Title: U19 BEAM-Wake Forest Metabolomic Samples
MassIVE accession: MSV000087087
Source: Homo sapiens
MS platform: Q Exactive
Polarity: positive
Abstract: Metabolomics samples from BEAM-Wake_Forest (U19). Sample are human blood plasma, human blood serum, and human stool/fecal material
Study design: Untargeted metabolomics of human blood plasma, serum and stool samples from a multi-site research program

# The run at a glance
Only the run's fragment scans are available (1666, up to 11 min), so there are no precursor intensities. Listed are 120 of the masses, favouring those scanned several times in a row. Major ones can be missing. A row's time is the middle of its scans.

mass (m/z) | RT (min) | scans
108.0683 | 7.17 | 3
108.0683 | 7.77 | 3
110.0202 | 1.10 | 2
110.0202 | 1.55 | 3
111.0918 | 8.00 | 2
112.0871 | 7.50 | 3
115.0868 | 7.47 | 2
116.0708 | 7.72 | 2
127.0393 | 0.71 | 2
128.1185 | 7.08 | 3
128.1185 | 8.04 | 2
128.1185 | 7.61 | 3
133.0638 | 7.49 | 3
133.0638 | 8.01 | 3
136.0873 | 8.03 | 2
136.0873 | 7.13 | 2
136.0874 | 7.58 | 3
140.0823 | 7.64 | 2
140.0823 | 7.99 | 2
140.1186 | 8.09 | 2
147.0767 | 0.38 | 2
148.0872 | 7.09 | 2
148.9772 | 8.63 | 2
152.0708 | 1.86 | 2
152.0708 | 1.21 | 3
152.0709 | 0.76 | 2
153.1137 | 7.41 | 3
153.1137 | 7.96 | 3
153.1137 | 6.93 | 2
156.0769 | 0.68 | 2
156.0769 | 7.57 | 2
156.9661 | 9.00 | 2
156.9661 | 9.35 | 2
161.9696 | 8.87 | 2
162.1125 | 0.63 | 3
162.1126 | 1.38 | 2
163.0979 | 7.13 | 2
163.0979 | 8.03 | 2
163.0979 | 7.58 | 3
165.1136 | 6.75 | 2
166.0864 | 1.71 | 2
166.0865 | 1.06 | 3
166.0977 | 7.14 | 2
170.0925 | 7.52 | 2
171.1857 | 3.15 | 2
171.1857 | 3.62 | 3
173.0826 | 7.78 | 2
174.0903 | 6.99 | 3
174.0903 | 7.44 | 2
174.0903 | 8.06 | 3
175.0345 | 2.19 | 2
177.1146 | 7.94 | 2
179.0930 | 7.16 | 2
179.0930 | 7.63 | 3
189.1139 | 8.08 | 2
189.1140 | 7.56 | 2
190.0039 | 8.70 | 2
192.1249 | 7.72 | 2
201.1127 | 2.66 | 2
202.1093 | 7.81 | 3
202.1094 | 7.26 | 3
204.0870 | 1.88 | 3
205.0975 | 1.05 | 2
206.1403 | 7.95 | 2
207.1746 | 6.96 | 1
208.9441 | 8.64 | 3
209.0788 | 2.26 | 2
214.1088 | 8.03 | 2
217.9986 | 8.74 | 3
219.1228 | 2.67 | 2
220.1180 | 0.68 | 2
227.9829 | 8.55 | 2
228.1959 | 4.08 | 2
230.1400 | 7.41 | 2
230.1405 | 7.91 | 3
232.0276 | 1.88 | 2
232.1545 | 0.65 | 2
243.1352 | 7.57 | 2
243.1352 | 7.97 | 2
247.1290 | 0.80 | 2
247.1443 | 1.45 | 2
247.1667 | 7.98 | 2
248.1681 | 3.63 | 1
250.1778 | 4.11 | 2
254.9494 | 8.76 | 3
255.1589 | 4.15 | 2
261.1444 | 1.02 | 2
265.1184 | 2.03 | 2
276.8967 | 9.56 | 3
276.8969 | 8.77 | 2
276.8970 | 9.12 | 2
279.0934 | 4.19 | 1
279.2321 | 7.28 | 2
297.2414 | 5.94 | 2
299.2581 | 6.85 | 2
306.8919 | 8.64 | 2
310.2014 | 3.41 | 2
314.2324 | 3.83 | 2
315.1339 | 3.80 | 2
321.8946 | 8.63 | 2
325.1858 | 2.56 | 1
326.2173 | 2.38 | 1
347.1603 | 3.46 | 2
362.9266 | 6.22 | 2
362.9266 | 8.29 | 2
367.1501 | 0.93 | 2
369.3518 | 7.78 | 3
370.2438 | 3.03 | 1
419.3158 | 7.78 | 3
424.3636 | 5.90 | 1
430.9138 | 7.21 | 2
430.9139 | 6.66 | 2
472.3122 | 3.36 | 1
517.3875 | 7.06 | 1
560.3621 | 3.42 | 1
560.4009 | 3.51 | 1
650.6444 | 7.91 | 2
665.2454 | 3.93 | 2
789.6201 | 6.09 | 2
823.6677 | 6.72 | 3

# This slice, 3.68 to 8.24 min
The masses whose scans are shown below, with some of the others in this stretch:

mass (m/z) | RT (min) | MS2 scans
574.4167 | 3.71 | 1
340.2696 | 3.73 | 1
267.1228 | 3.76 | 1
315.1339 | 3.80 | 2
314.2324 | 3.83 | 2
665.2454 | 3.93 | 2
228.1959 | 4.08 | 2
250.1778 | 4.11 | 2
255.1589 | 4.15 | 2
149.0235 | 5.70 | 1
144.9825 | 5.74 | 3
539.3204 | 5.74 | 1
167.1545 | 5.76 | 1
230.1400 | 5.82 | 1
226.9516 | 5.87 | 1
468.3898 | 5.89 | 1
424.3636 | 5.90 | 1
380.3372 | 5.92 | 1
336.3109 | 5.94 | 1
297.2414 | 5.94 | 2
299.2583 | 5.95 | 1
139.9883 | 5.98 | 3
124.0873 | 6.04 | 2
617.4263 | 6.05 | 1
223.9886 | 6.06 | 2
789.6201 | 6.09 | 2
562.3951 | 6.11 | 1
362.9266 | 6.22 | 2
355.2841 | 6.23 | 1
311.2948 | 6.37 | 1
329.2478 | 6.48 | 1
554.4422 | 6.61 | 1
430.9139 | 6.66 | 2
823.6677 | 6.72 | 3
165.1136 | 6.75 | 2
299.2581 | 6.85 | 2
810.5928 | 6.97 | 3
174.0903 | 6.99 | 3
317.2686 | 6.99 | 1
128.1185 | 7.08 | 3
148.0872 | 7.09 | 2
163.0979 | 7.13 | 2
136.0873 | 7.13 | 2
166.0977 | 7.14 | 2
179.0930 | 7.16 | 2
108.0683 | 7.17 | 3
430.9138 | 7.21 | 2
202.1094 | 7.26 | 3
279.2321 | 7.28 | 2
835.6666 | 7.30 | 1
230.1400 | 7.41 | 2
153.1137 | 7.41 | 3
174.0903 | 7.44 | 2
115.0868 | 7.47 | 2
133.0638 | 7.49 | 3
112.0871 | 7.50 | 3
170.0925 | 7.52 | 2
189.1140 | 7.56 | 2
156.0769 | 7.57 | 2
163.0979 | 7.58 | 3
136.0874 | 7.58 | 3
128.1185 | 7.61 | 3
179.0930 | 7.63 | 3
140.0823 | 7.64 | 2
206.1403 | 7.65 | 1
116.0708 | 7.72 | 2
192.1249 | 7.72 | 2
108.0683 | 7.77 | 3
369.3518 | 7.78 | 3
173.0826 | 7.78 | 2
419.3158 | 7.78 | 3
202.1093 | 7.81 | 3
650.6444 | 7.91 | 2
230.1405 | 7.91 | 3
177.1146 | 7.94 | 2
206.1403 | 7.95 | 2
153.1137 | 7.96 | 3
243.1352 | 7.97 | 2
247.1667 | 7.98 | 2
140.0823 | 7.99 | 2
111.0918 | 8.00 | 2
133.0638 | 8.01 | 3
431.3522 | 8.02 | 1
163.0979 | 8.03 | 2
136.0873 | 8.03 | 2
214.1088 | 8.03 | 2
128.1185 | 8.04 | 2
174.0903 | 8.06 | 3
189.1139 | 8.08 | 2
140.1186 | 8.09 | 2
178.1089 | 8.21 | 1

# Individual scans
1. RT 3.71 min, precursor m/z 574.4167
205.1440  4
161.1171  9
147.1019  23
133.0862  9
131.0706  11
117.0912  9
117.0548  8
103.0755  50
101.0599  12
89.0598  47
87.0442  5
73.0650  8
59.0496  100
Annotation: C27H60NO11+; most likely C27H56O11 as [M+NH4]+. No structure assigned. Confidence 0.95. Likely class: Organooxygen compounds.
Peak formulas, by exact mass:
- 205.1440 C10H21O4+
- 161.1171 C8H17O3+
- 147.1019 C7H15O3+
- 133.0862 C6H13O3+
- 131.0706 C6H11O3+
- 117.0912 C6H13O2+
- 117.0548 C5H9O3+
- 103.0755 C5H11O2+
- 101.0599 C5H9O2+
- 89.0598 C4H9O2+
- 87.0442 C4H7O2+
- 73.0650 C4H9O+
- 59.0496 C3H7O+

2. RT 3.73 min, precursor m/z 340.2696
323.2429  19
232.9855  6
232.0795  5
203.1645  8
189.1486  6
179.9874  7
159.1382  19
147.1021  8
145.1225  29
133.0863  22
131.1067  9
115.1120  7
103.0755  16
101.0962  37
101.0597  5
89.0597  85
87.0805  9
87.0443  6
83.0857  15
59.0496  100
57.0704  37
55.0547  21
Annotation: C16H38NO6+; most likely C16H34O6 as [M+NH4]+. No structure assigned. Confidence 0.99. Likely class: Organooxygen compounds.
Peak formulas, by exact mass:
- 323.2429 C16H35O6+ (loss of NH3)
- 159.1382 C9H19O2+
- 147.1021 C7H15O3+
- 145.1225 C8H17O2+
- 133.0863 C6H13O3+
- 131.1067 C7H15O2+
- 115.1120 C7H15O+
- 103.0755 C5H11O2+
- 101.0962 C6H13O+
- 101.0597 C5H9O2+
- 89.0597 C4H9O2+
- 87.0805 C5H11O+
- 87.0443 C4H7O2+
- 83.0857 C6H11+
- 59.0496 C3H7O+
- 57.0704 C4H9+
- 55.0547 C4H7+

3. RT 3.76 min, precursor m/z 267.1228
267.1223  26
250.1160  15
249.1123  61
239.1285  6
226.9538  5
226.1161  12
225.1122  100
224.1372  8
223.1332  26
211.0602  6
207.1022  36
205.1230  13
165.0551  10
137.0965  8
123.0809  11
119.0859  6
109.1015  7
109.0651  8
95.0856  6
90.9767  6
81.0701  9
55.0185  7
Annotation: The ion is C14H19O5+. Confidence 1.00.
Peak formulas, by exact mass:
- 267.1223 C14H19O5+ precursor
- 249.1123 C14H17O4+ (loss of H2O)
- 239.1285 C13H19O4+ (loss of CO)
- 225.1122 C12H17O4+ (loss of C2H2O)
- 223.1332 C13H19O3+ (loss of CO2)
- 211.0602 C10H11O5+ (loss of C4H8)
- 207.1022 C12H15O3+ (loss of C2H4O2)
- 205.1230 C13H17O2+ (loss of CH2O3)
- 165.0551 C9H9O3+
- 137.0965 C9H13O+
- 123.0809 C8H11O+
- 119.0859 C9H11+
- 109.1015 C8H13+
- 109.0651 C7H9O+
- 95.0856 C7H11+
- 81.0701 C6H9+
- 55.0185 C3H3O+

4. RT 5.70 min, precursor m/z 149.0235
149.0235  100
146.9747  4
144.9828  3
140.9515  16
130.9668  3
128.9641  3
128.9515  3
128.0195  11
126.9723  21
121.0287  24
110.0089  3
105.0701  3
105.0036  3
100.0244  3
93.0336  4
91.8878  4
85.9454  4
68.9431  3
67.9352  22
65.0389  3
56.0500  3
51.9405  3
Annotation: The ion is C8H5O3+.

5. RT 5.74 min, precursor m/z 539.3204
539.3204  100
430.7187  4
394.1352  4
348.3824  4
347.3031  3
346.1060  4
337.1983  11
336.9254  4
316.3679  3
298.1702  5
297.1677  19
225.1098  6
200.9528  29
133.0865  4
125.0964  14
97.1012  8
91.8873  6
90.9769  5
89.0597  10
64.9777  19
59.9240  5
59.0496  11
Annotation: Tentative composition C27H48NaO9+. This ion alone may not settle the call.

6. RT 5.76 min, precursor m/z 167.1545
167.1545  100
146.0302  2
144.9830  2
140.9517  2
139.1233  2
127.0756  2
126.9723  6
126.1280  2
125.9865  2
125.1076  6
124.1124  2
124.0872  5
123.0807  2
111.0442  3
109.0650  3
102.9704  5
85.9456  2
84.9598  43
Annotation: Tentative composition C10H19N2+. The call may need more than this one scan.

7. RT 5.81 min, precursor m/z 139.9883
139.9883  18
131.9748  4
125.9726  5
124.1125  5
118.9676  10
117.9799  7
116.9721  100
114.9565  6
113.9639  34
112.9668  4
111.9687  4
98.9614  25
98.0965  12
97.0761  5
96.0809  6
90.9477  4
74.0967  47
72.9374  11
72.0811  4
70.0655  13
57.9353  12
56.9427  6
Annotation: Likely inorganic or metal-containing ion. Confidence 0.80.

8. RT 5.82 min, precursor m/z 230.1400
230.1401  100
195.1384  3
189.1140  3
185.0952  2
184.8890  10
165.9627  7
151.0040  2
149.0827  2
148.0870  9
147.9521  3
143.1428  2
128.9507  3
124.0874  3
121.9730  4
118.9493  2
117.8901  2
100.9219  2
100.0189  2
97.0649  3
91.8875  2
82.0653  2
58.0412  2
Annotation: Tentative composition C12H16N5+. A better scan would help confirm this.

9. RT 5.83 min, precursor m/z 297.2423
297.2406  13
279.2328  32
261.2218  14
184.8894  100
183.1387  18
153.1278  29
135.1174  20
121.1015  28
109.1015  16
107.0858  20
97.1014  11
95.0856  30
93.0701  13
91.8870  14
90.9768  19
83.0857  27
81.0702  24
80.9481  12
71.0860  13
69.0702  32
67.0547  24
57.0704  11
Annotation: The ion is C18H33O3+. Confidence 1.00.
Peak formulas, by exact mass:
- 297.2406 C18H33O3+ precursor
- 279.2328 C18H31O2+ (loss of H2O)
- 261.2218 C18H29O+ (loss of 2 H2O)
- 183.1387 C11H19O2+
- 153.1278 C10H17O+
- 135.1174 C10H15+
- 121.1015 C9H13+
- 109.1015 C8H13+
- 107.0858 C8H11+
- 97.1014 C7H13+
- 95.0856 C7H11+
- 93.0701 C7H9+
- 83.0857 C6H11+
- 81.0702 C6H9+
- 71.0860 C5H11+
- 69.0702 C5H9+
- 67.0547 C5H7+
- 57.0704 C4H9+

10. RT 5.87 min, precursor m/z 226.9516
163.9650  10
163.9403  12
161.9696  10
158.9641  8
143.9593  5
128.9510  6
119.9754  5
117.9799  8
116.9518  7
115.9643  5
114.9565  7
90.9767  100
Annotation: Likely salt cluster ion. Confidence 0.80.

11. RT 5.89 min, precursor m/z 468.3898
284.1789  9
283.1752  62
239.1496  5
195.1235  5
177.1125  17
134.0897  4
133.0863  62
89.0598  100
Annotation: C24H54NO7+; most likely C24H50O7 as [M+NH4]+. No structure assigned. Confidence 0.89. Likely class: Organooxygen compounds.
Chance of each structure for C24H50O7 [M+NH4]+:
- Hexaethylene glycol monododecyl ether, CCCCCCCCCCCCOCCOCCOCCOCCOCCOCCO 0.15
- CCCCCCCCCCC(C)OCCOCCOCCOCCOCCOCCO (in silico) 0.05
- CCCCCCCC(CCCC)OCCOCCOCCOCCOCCOCCO 0.04
- other 0.76
Peak formulas, by exact mass:
- 283.1752 C12H27O7+
- 239.1496 C10H23O6+
- 195.1235 C8H19O5+

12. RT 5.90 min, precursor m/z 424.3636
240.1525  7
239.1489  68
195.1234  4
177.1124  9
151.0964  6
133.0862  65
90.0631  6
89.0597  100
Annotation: Likely Laureth-5, CCCCCCCCCCCCOCCOCCOCCOCCOCCO or a close isomer (C22H46O6, [M+NH4]+). Confidence 0.78. Likely class: Organooxygen compounds.
Chance of each structure for C22H46O6 [M+NH4]+:
- Laureth-5, CCCCCCCCCCCCOCCOCCOCCOCCOCCO 0.49
- CCCCCCCCCCC(C)OCCOCCOCCOCCOCCO 0.17
- CCCCCCCCCC(CC)OCCOCCOCCOCCOCCO 0.09
- CCCCCCCC(CCCC)OCCOCCOCCOCCOCCO 0.04
- other 0.21
Peak formulas, by exact mass:
- 239.1489 C10H23O6+
- 195.1234 C8H19O5+
- 151.0964 C6H15O4+

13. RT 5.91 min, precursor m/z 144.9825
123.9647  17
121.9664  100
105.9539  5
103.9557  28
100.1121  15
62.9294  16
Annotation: Likely inorganic or metal-containing ion. Confidence 0.80.

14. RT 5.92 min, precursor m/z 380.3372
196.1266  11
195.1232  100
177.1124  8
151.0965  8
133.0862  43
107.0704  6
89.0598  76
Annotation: [M+NH4]+ of C20H42O5; a weak lead is 3,6,9,12-Tetraoxatetracosan-1-ol, CCCCCCCCCCCCOCCOCCOCCOCCO or something close to it. Confidence 0.69. Likely class: Organooxygen compounds.
Peak formulas, by exact mass:
- 195.1232 C8H19O5+
- 151.0965 C6H15O4+
- 107.0704 C4H11O3+

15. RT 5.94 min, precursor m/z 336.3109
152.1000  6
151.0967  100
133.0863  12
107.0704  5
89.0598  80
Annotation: Likely Triethylene Glycol Monododecyl Ether, CCCCCCCCCCCCOCCOCCOCCO or a close isomer (C18H38O4, [M+NH4]+). Confidence 0.78. Likely class: Organooxygen compounds.
Peak formulas, by exact mass:
- 151.0967 C6H15O4+
- 107.0704 C4H11O3+

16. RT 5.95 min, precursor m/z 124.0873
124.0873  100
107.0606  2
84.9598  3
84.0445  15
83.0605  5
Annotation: Tentative composition C6H10N3+.

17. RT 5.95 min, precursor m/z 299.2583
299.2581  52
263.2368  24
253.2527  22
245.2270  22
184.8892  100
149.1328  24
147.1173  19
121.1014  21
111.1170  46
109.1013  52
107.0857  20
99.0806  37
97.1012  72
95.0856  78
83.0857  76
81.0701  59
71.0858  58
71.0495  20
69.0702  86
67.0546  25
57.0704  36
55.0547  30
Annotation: The ion is C18H35O3+. Confidence 1.00.
Peak formulas, by exact mass:
- 299.2581 C18H35O3+ precursor
- 263.2368 C18H31O+ (loss of 2 H2O)
- 253.2527 C17H33O+ (loss of CH2O2)
- 245.2270 C18H29+ (loss of 3 H2O)
- 149.1328 C11H17+
- 147.1173 C11H15+
- 121.1014 C9H13+
- 111.1170 C8H15+
- 109.1013 C8H13+
- 107.0857 C8H11+
- 99.0806 C6H11O+
- 97.1012 C7H13+
- 95.0856 C7H11+
- 83.0857 C6H11+
- 81.0701 C6H9+
- 71.0858 C5H11+
- 71.0495 C4H7O+
- 69.0702 C5H9+
- 67.0546 C5H7+
- 57.0704 C4H9+
- 55.0547 C4H7+

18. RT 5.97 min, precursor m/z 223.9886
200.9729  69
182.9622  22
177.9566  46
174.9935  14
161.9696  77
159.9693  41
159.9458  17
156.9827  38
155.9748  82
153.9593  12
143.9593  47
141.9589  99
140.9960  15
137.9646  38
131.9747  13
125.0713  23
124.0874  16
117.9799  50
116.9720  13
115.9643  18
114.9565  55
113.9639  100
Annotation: Likely inorganic or metal-containing ion. Confidence 0.80.

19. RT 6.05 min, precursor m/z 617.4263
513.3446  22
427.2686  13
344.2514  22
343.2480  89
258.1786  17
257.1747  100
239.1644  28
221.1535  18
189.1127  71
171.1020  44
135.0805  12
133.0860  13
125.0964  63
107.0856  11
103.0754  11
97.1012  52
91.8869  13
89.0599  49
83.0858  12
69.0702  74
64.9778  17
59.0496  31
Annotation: C33H61O10+; most likely C33H60O10 as [M+H]+. No structure assigned. Confidence 0.91.
Peak formulas, by exact mass:
- 513.3446 C28H49O8+
- 427.2686 C23H39O7+
- 343.2480 C19H35O5+
- 257.1747 C14H25O4+
- 239.1644 C14H23O3+
- 221.1535 C14H21O2+
- 189.1127 C9H17O4+
- 171.1020 C9H15O3+
- 135.0805 C9H11O+
- 133.0860 C6H13O3+
- 125.0964 C8H13O+
- 107.0856 C8H11+
- 103.0754 C5H11O2+
- 97.1012 C7H13+
- 89.0599 C4H9O2+
- 83.0858 C6H11+
- 69.0702 C5H9+
- 59.0496 C3H7O+

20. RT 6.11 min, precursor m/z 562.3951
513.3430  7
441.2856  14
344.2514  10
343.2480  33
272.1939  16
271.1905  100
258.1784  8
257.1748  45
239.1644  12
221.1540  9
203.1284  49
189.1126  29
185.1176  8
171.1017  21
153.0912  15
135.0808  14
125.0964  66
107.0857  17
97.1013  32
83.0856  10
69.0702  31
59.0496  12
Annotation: C29H56NO9+; most likely C29H52O9 as [M+NH4]+. No structure assigned. Confidence 0.99. Likely class: Fatty Acyls.
Peak formulas, by exact mass:
- 513.3430 C28H49O8+
- 343.2480 C19H35O5+
- 271.1905 C15H27O4+
- 257.1748 C14H25O4+
- 239.1644 C14H23O3+
- 221.1540 C14H21O2+
- 203.1284 C10H19O4+
- 189.1126 C9H17O4+
- 185.1176 C10H17O3+
- 171.1017 C9H15O3+
- 153.0912 C9H13O2+
- 135.0808 C9H11O+
- 125.0964 C8H13O+
- 107.0857 C8H11+
- 97.1013 C7H13+
- 83.0856 C6H11+
- 69.0702 C5H9+
- 59.0496 C3H7O+

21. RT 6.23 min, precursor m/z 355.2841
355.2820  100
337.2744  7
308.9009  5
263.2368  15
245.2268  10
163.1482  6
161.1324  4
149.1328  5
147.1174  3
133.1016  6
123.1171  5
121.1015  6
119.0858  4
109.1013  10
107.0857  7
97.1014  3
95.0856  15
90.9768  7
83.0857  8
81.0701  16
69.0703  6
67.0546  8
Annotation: Tentative: MG 18:2 (C21H38O4, [M+H]+). Class: monoacylglycerol.
Peak formulas, by exact mass:
- 355.2820 C21H39O4+ precursor
- 337.2744 C21H37O3+ (loss of H2O)
- 263.2368 C18H31O+ (loss of C3H8O3)
- 245.2268 C18H29+
- 163.1482 C12H19+
- 161.1324 C12H17+
- 149.1328 C11H17+
- 147.1174 C11H15+
- 133.1016 C10H13+
- 123.1171 C9H15+
- 121.1015 C9H13+
- 119.0858 C9H11+
- 109.1013 C8H13+
- 107.0857 C8H11+
- 97.1014 C7H13+
- 95.0856 C7H11+
- 83.0857 C6H11+
- 81.0701 C6H9+

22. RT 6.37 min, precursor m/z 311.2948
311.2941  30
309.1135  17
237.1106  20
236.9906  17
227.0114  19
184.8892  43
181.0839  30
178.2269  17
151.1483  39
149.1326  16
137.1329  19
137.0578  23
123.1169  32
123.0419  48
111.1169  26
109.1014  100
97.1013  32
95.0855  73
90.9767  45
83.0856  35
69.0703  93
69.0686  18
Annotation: The ion is C20H39O2+. Confidence 0.96.
Chance of each structure for C20H38O2 [M+H]+:
- oleyl acetate, CCCCCCCCC=CCCCCCCCCOC(C)=O 0.25
- Vaccenyl acetate, CCCCCCC=CCCCCCCCCCCOC(C)=O 0.16
- other 0.59
Peak formulas, by exact mass:
- 311.2941 C20H39O2+ precursor
- 151.1483 C11H19+
- 149.1326 C11H17+
- 137.1329 C10H17+
- 123.1169 C9H15+
- 111.1169 C8H15+
- 109.1014 C8H13+
- 97.1013 C7H13+
- 95.0855 C7H11+
- 83.0856 C6H11+
- 69.0703 C5H9+

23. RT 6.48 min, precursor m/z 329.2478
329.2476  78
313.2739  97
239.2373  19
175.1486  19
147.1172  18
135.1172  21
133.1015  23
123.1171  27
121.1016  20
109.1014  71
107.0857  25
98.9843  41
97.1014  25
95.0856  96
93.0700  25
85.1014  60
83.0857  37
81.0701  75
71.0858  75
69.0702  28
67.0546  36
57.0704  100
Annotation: The ion is C22H33O2+. Confidence 1.00.
Peak formulas, by exact mass:
- 329.2476 C22H33O2+ precursor
- 175.1486 C13H19+
- 147.1172 C11H15+
- 135.1172 C10H15+
- 133.1015 C10H13+
- 123.1171 C9H15+
- 121.1016 C9H13+
- 109.1014 C8H13+
- 107.0857 C8H11+
- 97.1014 C7H13+
- 95.0856 C7H11+
- 93.0700 C7H9+
- 85.1014 C6H13+
- 83.0857 C6H11+
- 81.0701 C6H9+
- 71.0858 C5H11+
- 69.0702 C5H9+
- 67.0546 C5H7+
- 57.0704 C4H9+

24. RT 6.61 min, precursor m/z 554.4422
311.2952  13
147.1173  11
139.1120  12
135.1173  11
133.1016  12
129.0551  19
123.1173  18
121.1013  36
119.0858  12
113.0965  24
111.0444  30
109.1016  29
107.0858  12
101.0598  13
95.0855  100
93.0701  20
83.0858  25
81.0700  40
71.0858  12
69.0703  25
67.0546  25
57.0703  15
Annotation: Ion C32H60NO6+; neutral C32H56O6, RDBE 5; structure open.
Peak formulas, by exact mass:
- 311.2952 C20H39O2+
- 147.1173 C11H15+
- 139.1120 C9H15O+
- 135.1173 C10H15+
- 133.1016 C10H13+
- 129.0551 C6H9O3+
- 123.1173 C9H15+
- 121.1013 C9H13+
- 119.0858 C9H11+
- 113.0965 C7H13O+
- 111.0444 C6H7O2+
- 109.1016 C8H13+
- 107.0858 C8H11+
- 101.0598 C5H9O2+
- 95.0855 C7H11+
- 93.0701 C7H9+
- 83.0858 C6H11+
- 81.0700 C6H9+
- 71.0858 C5H11+
- 69.0703 C5H9+
- 67.0546 C5H7+
- 57.0703 C4H9+

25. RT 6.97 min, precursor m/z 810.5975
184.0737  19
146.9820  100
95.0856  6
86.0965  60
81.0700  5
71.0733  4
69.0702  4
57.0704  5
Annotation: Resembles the [M+Na]+ spectrum of PC 34:1 (m/z 782.5670); the precursor differs by +C2H4. (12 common, 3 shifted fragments) That gives C44H86NO8P ([M+Na]+). Most simply C2H4 more (chain two carbons longer, or two methyls), position undetermined. The scaffold is a hypothesis.
Peak formulas, by exact mass:
- 146.9820 C2H5NaO4P+
- 95.0856 C7H11+
- 86.0965 C5H12N+
- 81.0700 C6H9+

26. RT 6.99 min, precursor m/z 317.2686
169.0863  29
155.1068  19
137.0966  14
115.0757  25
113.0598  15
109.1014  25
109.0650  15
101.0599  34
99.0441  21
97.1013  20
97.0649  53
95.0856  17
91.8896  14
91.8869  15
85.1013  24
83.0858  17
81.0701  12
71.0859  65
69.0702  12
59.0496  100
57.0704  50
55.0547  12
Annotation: C18H37O4+; most likely C18H36O4 as [M+H]+. No structure assigned. Confidence 0.92.
Peak formulas, by exact mass:
- 155.1068 C9H15O2+
- 137.0966 C9H13O+
- 115.0757 C6H11O2+
- 113.0598 C6H9O2+
- 109.1014 C8H13+
- 109.0650 C7H9O+
- 101.0599 C5H9O2+
- 99.0441 C5H7O2+
- 97.1013 C7H13+
- 97.0649 C6H9O+
- 95.0856 C7H11+
- 85.1013 C6H13+
- 83.0858 C6H11+
- 81.0701 C6H9+
- 71.0859 C5H11+
- 69.0702 C5H9+
- 59.0496 C3H7O+
- 57.0704 C4H9+
- 55.0547 C4H7+

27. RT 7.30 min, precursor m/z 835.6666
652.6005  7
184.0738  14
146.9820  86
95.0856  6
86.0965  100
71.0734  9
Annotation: C47H93N2NaO6P+; most likely C47H93N2O6P as [M+Na]+. No structure assigned. Confidence 0.94. Likely class: Sphingolipids.
Peak formulas, by exact mass:
- 652.6005 C42H79NNaO2+
- 146.9820 C2H5NaO4P+
- 95.0856 C7H11+
- 86.0965 C5H12N+

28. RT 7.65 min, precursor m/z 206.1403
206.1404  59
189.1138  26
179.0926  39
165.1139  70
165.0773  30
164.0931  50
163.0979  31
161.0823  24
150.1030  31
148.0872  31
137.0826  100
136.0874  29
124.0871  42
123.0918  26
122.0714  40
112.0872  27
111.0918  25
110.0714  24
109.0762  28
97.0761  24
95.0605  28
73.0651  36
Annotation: Tentative composition C10H16N5+. Confidence 0.68.
Peak formulas, by exact mass:
- 206.1404 C10H16N5+ precursor
- 189.1138 C10H13N4+ (loss of NH3)
- 165.1139 C8H13N4+ (loss of C2H3N)
- 164.0931 C7H10N5+ (loss of C3H6)
- 163.0979 C8H11N4+ (loss of C2H5N)
- 161.0823 C8H9N4+ (loss of C2H7N)
- 150.1030 C8H12N3+ (loss of C2H4N2)
- 148.0872 C8H10N3+ (loss of C2H6N2)
- 137.0826 C6H9N4+ (loss of C4H7N)
- 136.0874 C7H10N3+ (loss of C3H6N2)
- 124.0871 C6H10N3+ (loss of C4H6N2)
- 123.0918 C7H11N2+ (loss of C3H5N3)
- 122.0714 C6H8N3+ (loss of C4H8N2)
- 112.0872 C5H10N3+ (loss of C5H6N2)
- 111.0918 C6H11N2+ (loss of C4H5N3)
- 110.0714 C5H8N3+ (loss of C5H8N2)
- 109.0762 C6H9N2+ (loss of C4H7N3)
- 97.0761 C5H9N2+
- 95.0605 C5H7N2+

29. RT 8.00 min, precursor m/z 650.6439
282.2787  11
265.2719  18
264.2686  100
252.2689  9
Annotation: Fragments are those of a ceramide. Mass fits Cer 18:1;O2/24:0, C42H83NO3, as [M+H]+. Double-bond positions are not determined.
Peak formulas, by exact mass:
- 282.2787 C18H36NO+
- 264.2686 C18H34N+
- 252.2689 C17H34N+

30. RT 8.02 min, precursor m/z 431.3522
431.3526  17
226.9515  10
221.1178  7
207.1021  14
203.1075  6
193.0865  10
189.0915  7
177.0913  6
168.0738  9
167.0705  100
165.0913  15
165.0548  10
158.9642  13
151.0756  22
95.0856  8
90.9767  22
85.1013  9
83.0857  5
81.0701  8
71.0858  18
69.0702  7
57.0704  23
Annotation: The ion is C28H47O3+. Confidence 0.99.
Peak formulas, by exact mass:
- 431.3526 C28H47O3+ precursor
- 221.1178 C13H17O3+
- 207.1021 C12H15O3+
- 203.1075 C13H15O2+
- 193.0865 C11H13O3+
- 189.0915 C12H13O2+
- 177.0913 C11H13O2+
- 167.0705 C9H11O3+
- 165.0913 C10H13O2+
- 165.0548 C9H9O3+
- 151.0756 C9H11O2+
- 95.0856 C7H11+
- 85.1013 C6H13+
- 83.0857 C6H11+
- 81.0701 C6H9+
- 71.0858 C5H11+
- 69.0702 C5H9+
- 57.0704 C4H9+

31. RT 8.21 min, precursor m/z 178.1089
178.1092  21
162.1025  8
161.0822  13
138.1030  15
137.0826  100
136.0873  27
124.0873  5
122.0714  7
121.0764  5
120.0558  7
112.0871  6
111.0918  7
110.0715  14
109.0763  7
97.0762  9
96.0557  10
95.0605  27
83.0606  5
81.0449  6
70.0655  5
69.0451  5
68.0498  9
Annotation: The ion is C8H12N5+. Confidence 1.00.
Peak formulas, by exact mass:
- 178.1092 C8H12N5+ precursor
- 161.0822 C8H9N4+ (loss of NH3)
- 138.1030 C7H12N3+ (loss of CN2)
- 137.0826 C6H9N4+ (loss of C2H3N)
- 136.0873 C7H10N3+ (loss of CH2N2)
- 124.0873 C6H10N3+ (loss of C2H2N2)
- 122.0714 C6H8N3+ (loss of C2H4N2)
- 121.0764 C7H9N2+ (loss of CH3N3)
- 120.0558 C6H6N3+ (loss of C2H6N2)
- 112.0871 C5H10N3+ (loss of C3H2N2)
- 111.0918 C6H11N2+ (loss of C2HN3)
- 110.0715 C5H8N3+ (loss of C3H4N2)
- 109.0763 C6H9N2+ (loss of C2H3N3)
- 97.0762 C5H9N2+ (loss of C3H3N3)
- 96.0557 C4H6N3+ (loss of C4H6N2)
- 95.0605 C5H7N2+ (loss of C3H5N3)
- 83.0606 C4H7N2+ (loss of C4H5N3)
- 81.0449 C4H5N2+ (loss of C4H7N3)
- 70.0655 C4H8N+
- 69.0451 C3H5N2+
- 68.0498 C4H6N+

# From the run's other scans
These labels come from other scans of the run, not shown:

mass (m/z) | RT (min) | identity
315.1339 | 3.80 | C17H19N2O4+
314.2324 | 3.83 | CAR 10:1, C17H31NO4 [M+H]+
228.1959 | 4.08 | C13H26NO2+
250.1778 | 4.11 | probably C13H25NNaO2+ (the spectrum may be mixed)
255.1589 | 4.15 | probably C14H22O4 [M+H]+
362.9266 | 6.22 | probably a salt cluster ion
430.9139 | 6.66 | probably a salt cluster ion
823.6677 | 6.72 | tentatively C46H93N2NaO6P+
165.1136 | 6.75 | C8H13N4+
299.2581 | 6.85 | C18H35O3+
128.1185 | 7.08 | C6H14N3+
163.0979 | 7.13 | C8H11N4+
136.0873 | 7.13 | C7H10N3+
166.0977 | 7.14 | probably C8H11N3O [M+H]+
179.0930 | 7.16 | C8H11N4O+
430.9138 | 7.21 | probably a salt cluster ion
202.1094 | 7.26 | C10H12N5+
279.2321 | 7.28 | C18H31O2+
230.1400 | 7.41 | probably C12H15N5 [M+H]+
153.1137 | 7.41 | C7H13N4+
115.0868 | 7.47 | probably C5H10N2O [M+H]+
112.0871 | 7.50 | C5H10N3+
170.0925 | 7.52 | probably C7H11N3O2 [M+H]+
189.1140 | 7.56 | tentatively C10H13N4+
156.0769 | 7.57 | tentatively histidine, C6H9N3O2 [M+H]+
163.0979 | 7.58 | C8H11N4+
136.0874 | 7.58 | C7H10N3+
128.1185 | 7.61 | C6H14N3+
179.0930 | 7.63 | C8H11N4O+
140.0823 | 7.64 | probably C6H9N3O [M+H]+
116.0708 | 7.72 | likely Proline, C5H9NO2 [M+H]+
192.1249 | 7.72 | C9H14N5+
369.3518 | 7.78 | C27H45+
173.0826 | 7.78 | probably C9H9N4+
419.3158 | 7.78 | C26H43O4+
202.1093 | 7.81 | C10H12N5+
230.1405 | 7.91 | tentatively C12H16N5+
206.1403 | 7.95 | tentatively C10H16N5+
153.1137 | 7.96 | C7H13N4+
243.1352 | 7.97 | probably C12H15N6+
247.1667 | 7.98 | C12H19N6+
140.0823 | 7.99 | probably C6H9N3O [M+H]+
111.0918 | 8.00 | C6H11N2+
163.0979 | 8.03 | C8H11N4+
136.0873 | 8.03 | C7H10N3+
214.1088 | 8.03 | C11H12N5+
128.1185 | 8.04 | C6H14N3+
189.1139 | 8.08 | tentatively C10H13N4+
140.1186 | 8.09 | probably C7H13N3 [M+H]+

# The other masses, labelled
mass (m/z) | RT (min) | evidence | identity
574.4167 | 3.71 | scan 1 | probably C27H56O11 [M+NH4]+, in a PEG-type series, so probably a contaminant
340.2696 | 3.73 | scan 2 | probably C16H34O6 [M+NH4]+
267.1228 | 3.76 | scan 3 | C14H19O5+
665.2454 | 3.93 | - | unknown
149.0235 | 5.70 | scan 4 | probably C8H5O3+
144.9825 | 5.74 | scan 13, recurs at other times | probably an inorganic or metal-containing ion (perhaps background, or a peak's tail)
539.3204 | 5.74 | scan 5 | tentatively C27H48NaO9+
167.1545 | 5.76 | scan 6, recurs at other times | tentatively C10H19N2+ (perhaps background, or a peak's tail)
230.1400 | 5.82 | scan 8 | tentatively C12H16N5+
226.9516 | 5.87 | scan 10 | probably a salt cluster ion
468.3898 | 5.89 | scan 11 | probably C24H50O7 [M+NH4]+, in a PEG-type series, so probably a contaminant
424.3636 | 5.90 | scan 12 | likely Laureth-5 or an isomer, C22H46O6 [M+NH4]+, usually a lab contaminant
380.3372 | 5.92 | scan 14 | tentatively 3,6,9,12-Tetraoxatetracosan-1-ol or an isomer, C20H42O5 [M+NH4]+, usually a lab contaminant
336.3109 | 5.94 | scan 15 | likely Triethylene Glycol Monododecyl Ether or an isomer, C18H38O4 [M+NH4]+, usually a lab contaminant
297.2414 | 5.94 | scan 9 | C18H33O3+
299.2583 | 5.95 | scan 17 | C18H35O3+
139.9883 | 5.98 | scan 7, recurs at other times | probably an inorganic or metal-containing ion (perhaps background, or a peak's tail)
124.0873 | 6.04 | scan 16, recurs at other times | tentatively C6H10N3+ (perhaps background, or a peak's tail)
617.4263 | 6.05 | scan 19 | probably C33H60O10 [M+H]+
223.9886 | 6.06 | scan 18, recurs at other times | probably an inorganic or metal-containing ion (perhaps background, or a peak's tail)
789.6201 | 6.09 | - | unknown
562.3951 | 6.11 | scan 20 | probably C29H52O9 [M+NH4]+
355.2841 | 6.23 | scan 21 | tentatively MG 18:2 or an isomer, C21H38O4 [M+H]+
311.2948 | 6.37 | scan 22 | C20H39O2+
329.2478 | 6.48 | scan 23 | C22H33O2+
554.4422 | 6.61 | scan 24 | C32H60NO6+
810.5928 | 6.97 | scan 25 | probably C44H86NO8P [M+Na]+
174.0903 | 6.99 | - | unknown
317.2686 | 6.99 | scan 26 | probably C18H36O4 [M+H]+
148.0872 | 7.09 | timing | probably [M+H-H2O]+ of the molecule that gives 166.0977 (C8H11N3O)
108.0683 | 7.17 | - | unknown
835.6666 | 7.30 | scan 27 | probably C47H93N2O6P [M+Na]+
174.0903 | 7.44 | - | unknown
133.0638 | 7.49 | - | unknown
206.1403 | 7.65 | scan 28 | tentatively C10H16N5+
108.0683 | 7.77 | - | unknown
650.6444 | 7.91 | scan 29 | Cer 18:1;O2/24:0, C42H83NO3 [M+H]+
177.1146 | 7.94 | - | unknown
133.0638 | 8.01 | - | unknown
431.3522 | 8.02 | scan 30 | C28H47O3+
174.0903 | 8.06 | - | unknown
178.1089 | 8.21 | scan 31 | C8H12N5+

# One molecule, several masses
- At 7.14 min, 2 masses probably come from one molecule, C8H11N3O: 166.0977 [M+H]+ and 148.0872 [M+H-H2O]+.